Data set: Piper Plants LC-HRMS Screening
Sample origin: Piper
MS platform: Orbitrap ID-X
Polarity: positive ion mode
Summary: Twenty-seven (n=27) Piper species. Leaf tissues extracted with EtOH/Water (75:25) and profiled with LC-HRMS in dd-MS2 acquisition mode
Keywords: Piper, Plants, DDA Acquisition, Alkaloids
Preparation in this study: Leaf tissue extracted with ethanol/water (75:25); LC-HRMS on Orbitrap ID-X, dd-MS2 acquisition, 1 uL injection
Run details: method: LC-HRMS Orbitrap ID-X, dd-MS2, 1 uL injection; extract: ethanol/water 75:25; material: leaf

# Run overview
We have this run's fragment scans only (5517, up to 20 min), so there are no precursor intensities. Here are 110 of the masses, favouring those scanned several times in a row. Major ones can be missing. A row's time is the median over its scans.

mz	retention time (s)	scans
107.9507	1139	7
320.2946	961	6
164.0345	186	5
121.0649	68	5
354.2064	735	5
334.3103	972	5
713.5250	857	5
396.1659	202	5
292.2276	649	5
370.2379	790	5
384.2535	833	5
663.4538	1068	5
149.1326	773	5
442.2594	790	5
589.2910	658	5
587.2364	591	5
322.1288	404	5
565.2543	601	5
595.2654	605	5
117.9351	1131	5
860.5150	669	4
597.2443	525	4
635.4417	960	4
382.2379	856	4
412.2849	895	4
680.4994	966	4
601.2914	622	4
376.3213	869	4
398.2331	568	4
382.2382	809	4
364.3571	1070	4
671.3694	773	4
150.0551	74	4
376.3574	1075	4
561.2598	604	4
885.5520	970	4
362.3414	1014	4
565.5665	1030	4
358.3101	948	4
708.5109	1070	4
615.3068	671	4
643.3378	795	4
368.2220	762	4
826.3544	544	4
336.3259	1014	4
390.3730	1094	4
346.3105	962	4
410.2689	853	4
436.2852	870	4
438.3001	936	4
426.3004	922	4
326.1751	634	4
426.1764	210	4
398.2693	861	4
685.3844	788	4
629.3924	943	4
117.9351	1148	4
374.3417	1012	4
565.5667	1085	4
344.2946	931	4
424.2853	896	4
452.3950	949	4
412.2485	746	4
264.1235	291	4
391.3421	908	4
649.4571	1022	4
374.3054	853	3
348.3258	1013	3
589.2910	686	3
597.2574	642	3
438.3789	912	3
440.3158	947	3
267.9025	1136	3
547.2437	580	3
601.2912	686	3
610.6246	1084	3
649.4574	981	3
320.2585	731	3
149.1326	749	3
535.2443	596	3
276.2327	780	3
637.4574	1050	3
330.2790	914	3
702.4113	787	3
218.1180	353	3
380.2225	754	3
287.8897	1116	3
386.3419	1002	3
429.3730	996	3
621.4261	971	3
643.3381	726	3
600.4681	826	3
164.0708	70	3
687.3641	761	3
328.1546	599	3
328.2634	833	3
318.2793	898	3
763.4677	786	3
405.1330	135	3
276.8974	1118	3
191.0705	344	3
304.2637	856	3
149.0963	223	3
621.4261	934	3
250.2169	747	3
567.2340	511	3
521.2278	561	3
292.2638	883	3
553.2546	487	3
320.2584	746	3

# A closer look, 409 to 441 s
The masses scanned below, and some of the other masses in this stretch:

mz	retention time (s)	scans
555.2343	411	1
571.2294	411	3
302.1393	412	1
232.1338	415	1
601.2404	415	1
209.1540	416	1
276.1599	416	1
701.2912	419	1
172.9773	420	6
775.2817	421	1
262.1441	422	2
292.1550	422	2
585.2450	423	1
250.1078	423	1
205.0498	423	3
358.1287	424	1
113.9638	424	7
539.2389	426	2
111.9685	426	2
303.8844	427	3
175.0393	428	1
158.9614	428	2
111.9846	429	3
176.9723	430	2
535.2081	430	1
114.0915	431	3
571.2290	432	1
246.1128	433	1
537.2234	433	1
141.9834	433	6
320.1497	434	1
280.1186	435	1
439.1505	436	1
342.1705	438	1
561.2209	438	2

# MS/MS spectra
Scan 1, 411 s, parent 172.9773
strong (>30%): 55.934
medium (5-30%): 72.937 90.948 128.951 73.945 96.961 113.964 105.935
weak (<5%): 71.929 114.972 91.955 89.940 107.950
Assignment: Reads as inorganic or metal-containing ion. (p = 0.80)

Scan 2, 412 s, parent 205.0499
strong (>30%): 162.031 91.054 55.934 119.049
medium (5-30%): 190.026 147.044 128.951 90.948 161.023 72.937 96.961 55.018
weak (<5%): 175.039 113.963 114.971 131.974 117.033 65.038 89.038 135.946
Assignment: Ion formula C11H9O4+; adduct and structure open. (p = 1.00).
Peak assignments:
190.026: C10H6O4+•
175.039: C10H7O3+ (loss of CH2O)
162.031: C9H6O3+•
161.023: C9H5O3+ (loss of C2H4O)
147.044: C9H7O2+ (loss of C2H2O2)
119.049: C8H7O+ (loss of C3H2O3)
91.054: C7H7+
55.018: C3H3O+

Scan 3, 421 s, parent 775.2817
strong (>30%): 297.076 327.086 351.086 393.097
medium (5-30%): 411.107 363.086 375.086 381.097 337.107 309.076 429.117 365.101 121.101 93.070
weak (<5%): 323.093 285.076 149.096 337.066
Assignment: Low-mass fragments fit 121.101 C9H13+, 93.070 C7H9+. Formula: undetermined. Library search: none.

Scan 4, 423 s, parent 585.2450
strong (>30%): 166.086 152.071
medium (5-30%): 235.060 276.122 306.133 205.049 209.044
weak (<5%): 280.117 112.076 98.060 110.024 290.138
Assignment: Low-mass fragments fit 152.071 C8H10NO2+. Formula candidates: C30H37N2O10+, score 0.31. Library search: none.

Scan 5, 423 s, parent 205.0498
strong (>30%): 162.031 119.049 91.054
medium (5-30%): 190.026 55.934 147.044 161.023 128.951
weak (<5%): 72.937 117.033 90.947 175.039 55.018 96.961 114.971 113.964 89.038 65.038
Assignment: Ion formula C11H9O4+; adduct and structure open. May be an in-source fragment. (p = 1.00).
Peak assignments:
190.026: C10H6O4+•
162.031: C9H6O3+•
161.023: C9H5O3+ (loss of C2H4O)
147.044: C9H7O2+ (loss of C2H2O2)
119.049: C8H7O+ (loss of C3H2O3)
91.054: C7H7+

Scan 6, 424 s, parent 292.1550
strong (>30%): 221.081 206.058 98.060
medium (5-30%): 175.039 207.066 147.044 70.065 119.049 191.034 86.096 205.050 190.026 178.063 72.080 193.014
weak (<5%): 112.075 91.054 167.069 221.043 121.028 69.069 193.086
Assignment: Ion formula C16H22NO4+; adduct and structure open. (p = 1.00). Class: Cinnamic acids and derivatives.
Peak assignments:
221.081: C12H13O4+ (loss of C4H9N)
207.066: C11H11O4+ (loss of C5H11N)
206.058: C11H10O4+•
205.050: C11H9O4+ (loss of C5H13N)
191.034: C10H7O4+
175.039: C10H7O3+
147.044: C9H7O2+
119.049: C8H7O+
112.075: C6H10NO+
98.060: C5H8NO+
91.054: C7H7+
86.096: C5H12N+
72.080: C4H10N+
70.065: C4H8N+

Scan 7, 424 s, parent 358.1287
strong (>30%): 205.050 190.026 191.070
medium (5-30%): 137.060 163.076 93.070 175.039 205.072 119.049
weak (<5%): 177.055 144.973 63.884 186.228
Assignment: Best ion formula, uncertain: C19H20NO6+. (p = 0.76).
Peak assignments:
205.050: C11H9O4+
191.070: C11H11O3+
190.026: C10H6O4+•
177.055: C10H9O3+
175.039: C10H7O3+
163.076: C10H11O2+
137.060: C8H9O2+
119.049: C8H7O+
93.070: C7H9+

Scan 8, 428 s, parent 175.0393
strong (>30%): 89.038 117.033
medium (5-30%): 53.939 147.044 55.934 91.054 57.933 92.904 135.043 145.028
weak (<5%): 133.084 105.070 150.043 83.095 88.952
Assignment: Ion formula C10H7O3+; adduct and structure open. May be an in-source fragment. (p = 1.00).
Peak assignments:
147.044: C9H7O2+ (loss of CO)
145.028: C9H5O2+ (loss of CH2O)
117.033: C8H5O+ (loss of C2H2O2)
91.054: C7H7+ (loss of C3O3)
89.038: C7H5+ (loss of C3H2O3)

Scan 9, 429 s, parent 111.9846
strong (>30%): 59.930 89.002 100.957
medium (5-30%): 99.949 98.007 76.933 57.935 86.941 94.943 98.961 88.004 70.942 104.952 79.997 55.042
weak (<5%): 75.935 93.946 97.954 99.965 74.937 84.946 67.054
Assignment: Reads as inorganic or metal-containing ion. (p = 0.80)

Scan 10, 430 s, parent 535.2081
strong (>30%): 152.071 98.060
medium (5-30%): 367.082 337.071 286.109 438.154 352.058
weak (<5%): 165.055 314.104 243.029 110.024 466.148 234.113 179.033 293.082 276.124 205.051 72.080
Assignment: Low-mass fragments fit 152.071 C8H10NO2+, 98.060 C5H8NO+. Formula candidates: C29H31N2O8+, score 0.35. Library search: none.

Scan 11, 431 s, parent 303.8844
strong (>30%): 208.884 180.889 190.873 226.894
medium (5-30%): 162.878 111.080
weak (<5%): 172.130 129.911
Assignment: Reads as inorganic or metal-containing ion. (p = 0.80)

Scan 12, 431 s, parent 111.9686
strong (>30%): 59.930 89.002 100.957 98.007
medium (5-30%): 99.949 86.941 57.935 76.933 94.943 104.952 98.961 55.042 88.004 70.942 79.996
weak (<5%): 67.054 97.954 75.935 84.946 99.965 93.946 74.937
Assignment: Reads as inorganic or metal-containing ion. (p = 0.80)

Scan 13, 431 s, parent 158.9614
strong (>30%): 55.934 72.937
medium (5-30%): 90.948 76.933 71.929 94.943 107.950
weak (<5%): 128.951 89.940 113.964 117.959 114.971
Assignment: Reads as salt cluster ion. (p = 0.80)

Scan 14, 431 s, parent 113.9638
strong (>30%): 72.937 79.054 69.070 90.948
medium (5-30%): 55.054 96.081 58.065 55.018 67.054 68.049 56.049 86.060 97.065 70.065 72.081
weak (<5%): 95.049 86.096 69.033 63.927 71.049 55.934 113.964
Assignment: Formula: undetermined. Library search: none.

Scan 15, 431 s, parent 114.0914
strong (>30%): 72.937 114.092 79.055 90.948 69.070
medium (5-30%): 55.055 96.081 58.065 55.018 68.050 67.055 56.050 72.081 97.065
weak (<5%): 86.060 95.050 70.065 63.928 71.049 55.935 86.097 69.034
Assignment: C6H12NO+; most likely C6H11NO as [M+H]+. No structure assigned. (p = 0.79).
Peak assignments:
114.092: C6H12NO+ precursor
97.065: C6H9O+ (loss of NH3)
96.081: C6H10N+ (loss of H2O)
86.060: C4H8NO+ (loss of C2H4)
79.055: C6H7+ (loss of H2O + NH3)
72.081: C4H10N+ (loss of C2H2O)
69.070: C5H9+ (loss of CH3NO)
68.050: C4H6N+ (loss of C2H6O)
67.055: C5H7+ (loss of CH5NO)
58.065: C3H8N+ (loss of C3H4O)
56.050: C3H6N+ (loss of C3H6O)
55.055: C4H7+ (loss of C2H5NO)
55.018: C3H3O+ (loss of C3H9N)
Chance of each structure:
Caprolactam, OC1=NCCCCC1 as [M+H]+, p=12%
Aminocaproic acid, NCCCCCC(=O)O as [M+H-H2O]+, p=4%
Leucine, CC(C)CC(N)C(=O)O as [M+H-H2O]+, p=4%
3-iminohexan-2-one, CCCC(=N)C(C)=O as [M+H]+, p=3%
other, p=77%

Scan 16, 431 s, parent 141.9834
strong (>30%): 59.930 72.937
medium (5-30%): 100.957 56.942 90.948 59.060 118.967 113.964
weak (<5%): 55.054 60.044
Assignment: Reads as inorganic or metal-containing ion. (p = 0.80)

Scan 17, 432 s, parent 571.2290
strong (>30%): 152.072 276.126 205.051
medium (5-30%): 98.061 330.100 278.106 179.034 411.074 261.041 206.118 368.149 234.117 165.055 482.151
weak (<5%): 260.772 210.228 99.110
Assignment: Best ion formula, uncertain: C29H35N2O10+. A better scan would help confirm this.

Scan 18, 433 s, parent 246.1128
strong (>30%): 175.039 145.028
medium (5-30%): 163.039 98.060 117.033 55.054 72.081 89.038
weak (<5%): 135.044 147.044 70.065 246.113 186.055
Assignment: Ion formula C14H16NO3+; adduct and structure open. (p = 1.00).
Peak assignments:
246.113: C14H16NO3+ precursor
175.039: C10H7O3+ (loss of C4H9N)
163.039: C9H7O3+ (loss of C5H9N)
147.044: C9H7O2+ (loss of C5H9NO)
145.028: C9H5O2+
135.044: C8H7O2+
117.033: C8H5O+
98.060: C5H8NO+
89.038: C7H5+
72.081: C4H10N+
55.054: C4H7+

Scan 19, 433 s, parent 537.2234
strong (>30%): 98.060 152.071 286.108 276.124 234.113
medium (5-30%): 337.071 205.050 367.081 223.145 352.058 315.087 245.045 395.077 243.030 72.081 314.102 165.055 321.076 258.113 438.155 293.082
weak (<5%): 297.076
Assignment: Low-mass fragments fit 152.071 C8H10NO2+, 98.060 C5H8NO+, 72.081 C4H10N+. Formula candidates: C29H33N2O8+, score 0.33. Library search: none.

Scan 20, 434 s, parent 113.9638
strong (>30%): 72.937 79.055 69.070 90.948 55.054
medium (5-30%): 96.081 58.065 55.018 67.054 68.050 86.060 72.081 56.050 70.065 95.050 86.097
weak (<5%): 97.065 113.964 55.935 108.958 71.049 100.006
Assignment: Probably not a sample metabolite as such: iron adduct ion, FeC2H4NO+. A better scan would help confirm this. (p = 0.95)

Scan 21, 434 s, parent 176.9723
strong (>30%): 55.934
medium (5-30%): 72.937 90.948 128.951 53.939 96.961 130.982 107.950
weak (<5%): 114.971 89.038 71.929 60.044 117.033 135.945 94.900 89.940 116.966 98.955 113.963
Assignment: Reads as inorganic or metal-containing ion. (p = 0.80)

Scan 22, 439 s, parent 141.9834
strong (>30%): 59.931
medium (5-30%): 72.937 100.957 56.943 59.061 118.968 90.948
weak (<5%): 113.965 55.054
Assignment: Reads as inorganic or metal-containing ion. (p = 0.80)

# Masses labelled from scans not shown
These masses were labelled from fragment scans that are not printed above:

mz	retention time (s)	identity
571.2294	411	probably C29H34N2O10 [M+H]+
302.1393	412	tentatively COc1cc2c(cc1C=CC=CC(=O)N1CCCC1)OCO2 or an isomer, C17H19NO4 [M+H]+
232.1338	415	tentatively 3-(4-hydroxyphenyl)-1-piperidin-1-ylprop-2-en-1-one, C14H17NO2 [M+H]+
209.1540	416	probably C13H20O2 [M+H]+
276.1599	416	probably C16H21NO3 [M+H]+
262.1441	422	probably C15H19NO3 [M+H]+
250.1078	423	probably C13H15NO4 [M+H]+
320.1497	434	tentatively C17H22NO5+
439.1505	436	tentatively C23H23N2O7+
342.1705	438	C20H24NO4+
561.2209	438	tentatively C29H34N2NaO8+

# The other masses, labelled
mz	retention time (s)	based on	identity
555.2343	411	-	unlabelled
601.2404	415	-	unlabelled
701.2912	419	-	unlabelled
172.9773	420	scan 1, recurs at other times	probably an inorganic or metal-containing ion (perhaps background, or a peak's tail)
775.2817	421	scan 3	unlabelled
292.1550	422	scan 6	C16H22NO4+
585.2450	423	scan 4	unlabelled
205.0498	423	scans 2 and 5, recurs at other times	C11H9O4+ (perhaps background, or a peak's tail)
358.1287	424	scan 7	tentatively C19H20NO6+
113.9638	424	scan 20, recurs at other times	probably an iron adduct ion (perhaps background, or a peak's tail)
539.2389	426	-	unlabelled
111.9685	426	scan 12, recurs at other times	probably an inorganic or metal-containing ion (perhaps background, or a peak's tail)
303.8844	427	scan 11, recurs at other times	probably an inorganic or metal-containing ion (perhaps background, or a peak's tail)
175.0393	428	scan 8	C10H7O3+
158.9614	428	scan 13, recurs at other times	probably a salt cluster ion (perhaps background, or a peak's tail)
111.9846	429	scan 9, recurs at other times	probably an inorganic or metal-containing ion (perhaps background, or a peak's tail)
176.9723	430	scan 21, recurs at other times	probably an inorganic or metal-containing ion (perhaps background, or a peak's tail)
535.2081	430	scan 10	unlabelled
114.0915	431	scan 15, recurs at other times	probably C6H11NO [M+H]+ (perhaps background, or a peak's tail)
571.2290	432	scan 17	tentatively C29H35N2O10+
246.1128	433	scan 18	C14H16NO3+
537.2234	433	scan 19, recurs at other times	unlabelled (perhaps background, or a peak's tail)
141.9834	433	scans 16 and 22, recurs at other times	probably an inorganic or metal-containing ion (perhaps background, or a peak's tail)
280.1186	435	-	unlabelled